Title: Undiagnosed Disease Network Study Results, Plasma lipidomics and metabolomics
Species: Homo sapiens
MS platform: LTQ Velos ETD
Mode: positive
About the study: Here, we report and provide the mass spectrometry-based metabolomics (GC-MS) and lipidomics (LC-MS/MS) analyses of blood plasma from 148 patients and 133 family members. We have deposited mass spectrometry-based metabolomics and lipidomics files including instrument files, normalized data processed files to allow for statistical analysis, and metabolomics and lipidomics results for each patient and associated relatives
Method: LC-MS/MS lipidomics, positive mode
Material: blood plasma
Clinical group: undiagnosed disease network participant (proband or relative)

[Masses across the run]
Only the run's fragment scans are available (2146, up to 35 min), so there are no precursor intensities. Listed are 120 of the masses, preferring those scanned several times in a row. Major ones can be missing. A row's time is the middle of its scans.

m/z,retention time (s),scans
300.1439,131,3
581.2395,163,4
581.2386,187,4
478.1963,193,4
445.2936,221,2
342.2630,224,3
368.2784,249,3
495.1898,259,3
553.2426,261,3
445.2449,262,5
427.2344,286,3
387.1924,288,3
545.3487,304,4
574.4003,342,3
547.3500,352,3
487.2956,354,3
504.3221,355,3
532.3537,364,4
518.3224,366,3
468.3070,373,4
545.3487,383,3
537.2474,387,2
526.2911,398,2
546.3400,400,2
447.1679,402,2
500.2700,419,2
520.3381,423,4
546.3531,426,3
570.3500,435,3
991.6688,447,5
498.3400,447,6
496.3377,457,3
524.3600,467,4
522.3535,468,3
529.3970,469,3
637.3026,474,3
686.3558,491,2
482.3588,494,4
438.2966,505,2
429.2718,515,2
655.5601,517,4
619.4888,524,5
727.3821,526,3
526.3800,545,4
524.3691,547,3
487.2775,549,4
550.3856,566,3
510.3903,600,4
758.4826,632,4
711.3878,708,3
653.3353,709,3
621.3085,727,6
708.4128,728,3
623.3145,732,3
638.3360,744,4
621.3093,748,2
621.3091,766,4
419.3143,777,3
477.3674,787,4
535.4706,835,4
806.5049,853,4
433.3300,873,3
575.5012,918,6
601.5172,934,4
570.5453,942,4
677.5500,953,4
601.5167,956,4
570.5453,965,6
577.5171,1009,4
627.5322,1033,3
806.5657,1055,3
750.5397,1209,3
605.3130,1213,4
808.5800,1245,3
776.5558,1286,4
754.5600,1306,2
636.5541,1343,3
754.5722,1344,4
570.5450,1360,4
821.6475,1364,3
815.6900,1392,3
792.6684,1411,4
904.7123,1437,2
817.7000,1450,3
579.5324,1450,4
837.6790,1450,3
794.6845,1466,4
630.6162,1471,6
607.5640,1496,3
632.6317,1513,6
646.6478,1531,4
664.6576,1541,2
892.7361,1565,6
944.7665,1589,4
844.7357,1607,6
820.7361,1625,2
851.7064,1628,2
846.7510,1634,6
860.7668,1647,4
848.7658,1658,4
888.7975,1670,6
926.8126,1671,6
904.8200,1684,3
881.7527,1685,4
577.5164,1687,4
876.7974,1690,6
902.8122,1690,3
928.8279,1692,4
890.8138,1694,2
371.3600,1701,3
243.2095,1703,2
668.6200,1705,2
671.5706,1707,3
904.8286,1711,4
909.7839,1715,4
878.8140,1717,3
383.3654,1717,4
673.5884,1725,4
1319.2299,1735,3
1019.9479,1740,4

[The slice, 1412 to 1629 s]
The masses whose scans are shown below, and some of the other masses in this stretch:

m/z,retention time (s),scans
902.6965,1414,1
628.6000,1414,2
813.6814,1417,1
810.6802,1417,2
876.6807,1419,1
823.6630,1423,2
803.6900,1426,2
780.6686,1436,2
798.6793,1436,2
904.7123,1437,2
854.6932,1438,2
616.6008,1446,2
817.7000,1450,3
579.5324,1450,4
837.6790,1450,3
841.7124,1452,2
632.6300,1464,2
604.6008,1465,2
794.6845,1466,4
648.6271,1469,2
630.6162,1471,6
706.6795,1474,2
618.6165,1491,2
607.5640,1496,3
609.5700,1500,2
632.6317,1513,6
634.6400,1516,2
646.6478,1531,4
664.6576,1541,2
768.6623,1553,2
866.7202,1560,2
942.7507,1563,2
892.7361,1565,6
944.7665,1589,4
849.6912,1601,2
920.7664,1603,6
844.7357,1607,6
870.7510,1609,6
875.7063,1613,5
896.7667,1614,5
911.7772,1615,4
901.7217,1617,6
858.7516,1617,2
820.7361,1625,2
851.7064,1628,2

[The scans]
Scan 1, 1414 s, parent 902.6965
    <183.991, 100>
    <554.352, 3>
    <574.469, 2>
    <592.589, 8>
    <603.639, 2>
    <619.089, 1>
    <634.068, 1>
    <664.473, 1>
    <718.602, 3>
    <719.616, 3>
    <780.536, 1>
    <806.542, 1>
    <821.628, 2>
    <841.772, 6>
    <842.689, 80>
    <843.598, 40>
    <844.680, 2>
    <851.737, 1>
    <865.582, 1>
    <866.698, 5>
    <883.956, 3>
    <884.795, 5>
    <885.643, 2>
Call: Ion formula probably C54H97NO7P+. A better scan would help confirm this.
Assigned peaks:
- 183.991 C7H5O4P+•
- 842.689 C53H95O5P+•

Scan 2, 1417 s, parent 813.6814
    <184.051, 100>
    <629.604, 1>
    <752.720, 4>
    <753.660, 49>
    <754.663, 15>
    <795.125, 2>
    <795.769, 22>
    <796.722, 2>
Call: Probably SM 42:2;O2, C47H93N2O6P, as [M+H]+. A better scan would help confirm this.
Assigned peaks:
- 753.660 C45H90N2O4P+

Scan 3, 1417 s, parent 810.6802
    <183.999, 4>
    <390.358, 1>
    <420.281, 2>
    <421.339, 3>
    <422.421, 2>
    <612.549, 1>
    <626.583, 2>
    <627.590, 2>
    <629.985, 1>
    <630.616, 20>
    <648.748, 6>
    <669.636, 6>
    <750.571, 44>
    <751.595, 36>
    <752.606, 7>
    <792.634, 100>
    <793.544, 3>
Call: Ion formula probably C48H92NO8+. A better scan would help confirm this. Some main peaks are unassigned, so the spectrum may be mixed.

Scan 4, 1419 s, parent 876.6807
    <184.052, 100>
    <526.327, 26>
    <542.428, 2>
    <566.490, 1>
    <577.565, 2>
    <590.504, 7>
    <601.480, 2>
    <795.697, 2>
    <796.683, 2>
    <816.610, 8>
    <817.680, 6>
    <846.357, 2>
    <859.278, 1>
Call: Probably PC O-44:6, C52H94NO7P, as [M+H]+. A better scan would help confirm this.
Assigned peaks:
- 526.327 C28H49NO6P+
- 817.680 C51H94O5P+

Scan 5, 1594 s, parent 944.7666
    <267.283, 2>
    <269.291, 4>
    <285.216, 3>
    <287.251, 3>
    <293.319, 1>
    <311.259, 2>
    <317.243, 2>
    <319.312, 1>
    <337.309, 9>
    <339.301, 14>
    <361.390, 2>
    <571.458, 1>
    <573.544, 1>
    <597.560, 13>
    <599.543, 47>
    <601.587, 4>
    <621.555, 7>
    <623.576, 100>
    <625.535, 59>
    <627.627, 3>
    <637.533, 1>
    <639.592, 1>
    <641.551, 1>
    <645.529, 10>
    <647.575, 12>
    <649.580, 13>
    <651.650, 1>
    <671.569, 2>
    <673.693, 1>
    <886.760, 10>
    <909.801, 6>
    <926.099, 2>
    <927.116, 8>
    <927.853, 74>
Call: Ion formula probably C61H102NO6+.

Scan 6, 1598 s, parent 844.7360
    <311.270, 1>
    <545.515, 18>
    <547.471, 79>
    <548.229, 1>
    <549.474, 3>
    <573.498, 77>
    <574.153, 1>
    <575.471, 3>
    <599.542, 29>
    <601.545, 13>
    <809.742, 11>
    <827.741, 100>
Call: Composition C53H98NO6+; not identified further. A better scan would help confirm this.

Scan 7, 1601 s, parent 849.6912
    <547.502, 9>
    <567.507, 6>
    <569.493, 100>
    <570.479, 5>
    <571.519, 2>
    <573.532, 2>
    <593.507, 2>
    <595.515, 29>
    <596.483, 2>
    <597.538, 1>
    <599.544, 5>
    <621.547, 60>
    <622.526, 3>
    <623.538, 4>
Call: Ion formula probably C53H94NaO6+.
Assigned peaks:
- 569.493 C38H65O3+

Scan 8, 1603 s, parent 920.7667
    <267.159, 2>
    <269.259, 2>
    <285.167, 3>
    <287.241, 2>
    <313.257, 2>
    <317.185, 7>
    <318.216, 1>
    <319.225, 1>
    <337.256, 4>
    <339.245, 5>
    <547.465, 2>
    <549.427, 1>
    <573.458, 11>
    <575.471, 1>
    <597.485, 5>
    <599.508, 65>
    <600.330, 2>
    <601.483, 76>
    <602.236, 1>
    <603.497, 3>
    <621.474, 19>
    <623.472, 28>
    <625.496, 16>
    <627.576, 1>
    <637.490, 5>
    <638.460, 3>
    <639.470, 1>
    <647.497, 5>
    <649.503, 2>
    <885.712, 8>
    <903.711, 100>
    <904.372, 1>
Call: Composition C59H102NO6+; not identified further.

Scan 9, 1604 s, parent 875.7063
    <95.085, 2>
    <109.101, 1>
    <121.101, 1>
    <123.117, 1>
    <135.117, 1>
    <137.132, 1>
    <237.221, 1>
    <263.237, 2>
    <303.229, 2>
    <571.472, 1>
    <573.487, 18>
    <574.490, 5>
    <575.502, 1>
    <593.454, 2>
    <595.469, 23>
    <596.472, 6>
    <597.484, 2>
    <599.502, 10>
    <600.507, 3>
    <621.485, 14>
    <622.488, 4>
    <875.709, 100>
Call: Ion formula probably C55H96NaO6+.
Assigned peaks:
- 95.085 C7H11+
- 109.101 C8H13+
- 121.101 C9H13+
- 123.117 C9H15+
- 135.117 C10H15+
- 237.221 C16H29O+
- 263.237 C18H31O+
- 303.229 C18H32NaO2+
- 571.472 C37H63O4+
- 573.487 C37H65O4+
- 575.502 C37H67O4+
- 599.502 C39H67O4+
- 875.709 C55H96NaO6+ (precursor)

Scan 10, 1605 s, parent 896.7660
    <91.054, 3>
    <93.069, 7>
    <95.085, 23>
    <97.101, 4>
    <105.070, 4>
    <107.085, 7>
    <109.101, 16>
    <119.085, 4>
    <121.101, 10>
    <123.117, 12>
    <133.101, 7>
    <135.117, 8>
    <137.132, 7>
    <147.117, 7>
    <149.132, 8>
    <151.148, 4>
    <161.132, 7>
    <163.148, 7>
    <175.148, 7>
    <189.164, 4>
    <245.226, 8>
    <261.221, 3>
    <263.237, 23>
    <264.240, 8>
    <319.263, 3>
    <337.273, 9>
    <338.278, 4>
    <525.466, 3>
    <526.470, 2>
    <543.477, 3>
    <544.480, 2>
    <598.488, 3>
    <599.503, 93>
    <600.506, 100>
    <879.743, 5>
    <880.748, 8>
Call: triacylglycerol; TG 54:6; C57H98O6; [M+NH4]+. Only the total of carbons and double bonds is known.
Assigned peaks:
- 93.069 C7H9+
- 95.085 C7H11+
- 97.101 C7H13+
- 107.085 C8H11+
- 109.101 C8H13+
- 119.085 C9H11+
- 121.101 C9H13+
- 123.117 C9H15+
- 133.101 C10H13+
- 135.117 C10H15+
- 137.132 C10H17+
- 147.117 C11H15+
- 149.132 C11H17+
- 161.132 C12H17+
- 163.148 C12H19+
- 175.148 C13H19+
- 245.226 C18H29+
- 263.237 C18H31O+
- 337.273 C21H37O3+
- 599.503 C39H67O4+
- 879.743 C57H99O6+

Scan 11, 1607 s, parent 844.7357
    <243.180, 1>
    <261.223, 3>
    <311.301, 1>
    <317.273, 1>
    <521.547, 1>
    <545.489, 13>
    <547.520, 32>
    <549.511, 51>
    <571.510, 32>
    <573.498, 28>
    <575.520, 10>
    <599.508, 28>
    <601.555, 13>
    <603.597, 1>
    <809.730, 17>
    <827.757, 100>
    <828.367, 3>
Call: Ion formula probably C53H98NO6+.

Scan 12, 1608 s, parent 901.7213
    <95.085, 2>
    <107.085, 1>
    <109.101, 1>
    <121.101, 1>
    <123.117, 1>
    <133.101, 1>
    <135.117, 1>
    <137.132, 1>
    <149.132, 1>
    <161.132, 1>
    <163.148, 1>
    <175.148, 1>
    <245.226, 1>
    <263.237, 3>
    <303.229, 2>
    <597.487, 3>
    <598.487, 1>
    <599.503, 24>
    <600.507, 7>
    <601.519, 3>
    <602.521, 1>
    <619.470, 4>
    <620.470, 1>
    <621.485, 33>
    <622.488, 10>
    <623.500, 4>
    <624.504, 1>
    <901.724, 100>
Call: Appears at about the same time as scan 10, and together they fit one molecule, C57H98O6, as [M+NH4]+ there and [M+Na]+ here. That would make the ion C57H98NaO6+.
Assigned peaks:
- 95.085 C7H11+
- 109.101 C8H13+
- 263.237 C18H31O+
- 303.229 C18H32NaO2+
- 597.487 C39H65O4+
- 599.503 C39H67O4+
- 601.519 C39H69O4+
- 901.724 C57H98NaO6+ (precursor)

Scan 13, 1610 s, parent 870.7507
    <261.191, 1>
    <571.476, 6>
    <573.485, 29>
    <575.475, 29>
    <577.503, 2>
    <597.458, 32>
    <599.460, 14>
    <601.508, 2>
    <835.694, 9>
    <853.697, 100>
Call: Ion formula probably C55H100NO6+. Some main peaks are unassigned, so the spectrum may be mixed.

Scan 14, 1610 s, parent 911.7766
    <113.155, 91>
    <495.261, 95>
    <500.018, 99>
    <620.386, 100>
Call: Ion formula probably C57H103N2O6+. This ion alone may not settle the call.

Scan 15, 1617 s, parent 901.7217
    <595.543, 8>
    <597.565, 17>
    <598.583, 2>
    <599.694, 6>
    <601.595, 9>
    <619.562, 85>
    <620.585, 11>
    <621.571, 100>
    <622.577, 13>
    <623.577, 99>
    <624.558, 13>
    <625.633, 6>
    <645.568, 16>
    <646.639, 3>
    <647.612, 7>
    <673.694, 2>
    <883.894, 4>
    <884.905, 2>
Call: Comes out with scan 10, and the two masses fit one molecule, C57H98O6, as [M+NH4]+ there and [M+Na]+ here. So this ion is probably C57H98NaO6+.

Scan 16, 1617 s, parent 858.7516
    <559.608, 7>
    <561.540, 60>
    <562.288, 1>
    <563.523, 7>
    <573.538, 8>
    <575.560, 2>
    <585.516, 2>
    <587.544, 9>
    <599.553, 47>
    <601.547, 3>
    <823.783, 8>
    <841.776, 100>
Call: Ion formula probably C54H100NO6+.

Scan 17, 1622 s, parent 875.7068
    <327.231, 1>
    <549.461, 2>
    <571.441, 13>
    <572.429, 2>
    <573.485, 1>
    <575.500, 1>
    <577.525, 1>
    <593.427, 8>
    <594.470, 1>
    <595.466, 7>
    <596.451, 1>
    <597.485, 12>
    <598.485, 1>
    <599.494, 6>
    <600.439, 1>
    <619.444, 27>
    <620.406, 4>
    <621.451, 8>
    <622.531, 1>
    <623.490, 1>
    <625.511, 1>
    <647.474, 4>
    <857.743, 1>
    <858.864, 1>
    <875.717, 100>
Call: Ion formula probably C55H96NaO6+. A better scan would help confirm this.

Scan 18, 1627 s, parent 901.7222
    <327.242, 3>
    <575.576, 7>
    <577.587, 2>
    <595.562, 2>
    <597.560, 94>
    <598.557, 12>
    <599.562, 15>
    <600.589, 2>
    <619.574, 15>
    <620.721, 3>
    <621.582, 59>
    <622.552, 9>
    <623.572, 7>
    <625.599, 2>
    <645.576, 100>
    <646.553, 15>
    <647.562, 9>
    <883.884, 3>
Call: This mass peaks at the same time as that of scan 10, and together they fit one molecule, C57H98O6, as [M+NH4]+ there and [M+Na]+ here. The ion is then C57H98NaO6+.
Assigned peaks:
- 575.576 C39H75O2+
- 597.560 C41H73O2+
- 621.582 C40H77O4+
- 623.572 C41H76NaO2+
- 645.576 C40H78NaO4+
- 646.553 C41H74O5+•

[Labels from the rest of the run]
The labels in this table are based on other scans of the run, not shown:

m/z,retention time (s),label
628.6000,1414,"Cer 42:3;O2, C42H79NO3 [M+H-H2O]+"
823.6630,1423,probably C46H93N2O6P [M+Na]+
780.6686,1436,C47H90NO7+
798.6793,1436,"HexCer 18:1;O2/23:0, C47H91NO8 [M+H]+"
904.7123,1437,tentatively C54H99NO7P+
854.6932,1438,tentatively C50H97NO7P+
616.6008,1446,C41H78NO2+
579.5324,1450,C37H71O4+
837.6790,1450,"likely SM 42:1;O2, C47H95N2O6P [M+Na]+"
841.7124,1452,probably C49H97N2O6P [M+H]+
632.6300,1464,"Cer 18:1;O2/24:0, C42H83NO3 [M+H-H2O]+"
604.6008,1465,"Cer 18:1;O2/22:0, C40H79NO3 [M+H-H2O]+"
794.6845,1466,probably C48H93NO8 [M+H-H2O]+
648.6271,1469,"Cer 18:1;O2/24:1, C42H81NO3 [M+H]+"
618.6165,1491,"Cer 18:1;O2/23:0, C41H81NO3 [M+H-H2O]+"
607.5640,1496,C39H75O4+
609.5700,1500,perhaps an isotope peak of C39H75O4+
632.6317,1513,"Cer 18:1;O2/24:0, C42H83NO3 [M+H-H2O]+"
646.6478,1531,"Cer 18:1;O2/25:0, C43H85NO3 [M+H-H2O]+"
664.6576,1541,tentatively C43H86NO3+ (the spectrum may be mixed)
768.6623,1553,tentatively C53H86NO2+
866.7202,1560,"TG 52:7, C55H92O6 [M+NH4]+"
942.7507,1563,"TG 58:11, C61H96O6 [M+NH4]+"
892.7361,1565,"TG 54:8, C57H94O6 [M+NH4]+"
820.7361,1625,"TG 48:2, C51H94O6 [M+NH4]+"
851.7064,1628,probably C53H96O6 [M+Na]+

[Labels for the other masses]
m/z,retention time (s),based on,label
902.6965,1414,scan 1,tentatively C54H97NO7P+
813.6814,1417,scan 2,"likely SM 42:2;O2, C47H93N2O6P [M+H]+"
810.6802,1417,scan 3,tentatively C48H92NO8+ (the spectrum may be mixed)
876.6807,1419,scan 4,"likely PC O-44:6, C52H94NO7P [M+H]+"
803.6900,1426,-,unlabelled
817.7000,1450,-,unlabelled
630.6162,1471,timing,probably [M+H-H2O]+ of the molecule that gives 648.6271 (Cer 18:1;O2/24:1)
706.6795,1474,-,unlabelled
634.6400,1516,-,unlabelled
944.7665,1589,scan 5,tentatively C61H102NO6+
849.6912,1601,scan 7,tentatively C53H94NaO6+
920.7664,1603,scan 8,probably C59H102NO6+
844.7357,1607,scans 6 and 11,probably C53H98NO6+
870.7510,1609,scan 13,tentatively C55H100NO6+ (the spectrum may be mixed)
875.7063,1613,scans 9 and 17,tentatively C55H96NaO6+
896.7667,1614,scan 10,"TG 54:6, C57H98O6 [M+NH4]+"
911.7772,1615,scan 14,tentatively C57H103N2O6+
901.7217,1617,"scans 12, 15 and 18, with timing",probably [M+Na]+ of the molecule that gives 896.7667 (TG 54:6)
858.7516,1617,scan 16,tentatively C54H100NO6+

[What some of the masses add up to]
- At 1469 s, 2 masses probably come from one molecule, Cer 18:1;O2/24:1 (C42H81NO3): 648.6271 [M+H]+ and 630.6162 [M+H-H2O]+.
- At 1614 s, 2 masses probably come from one molecule, TG 54:6 (C57H98O6): 896.7667 [M+NH4]+ and 901.7217 [M+Na]+.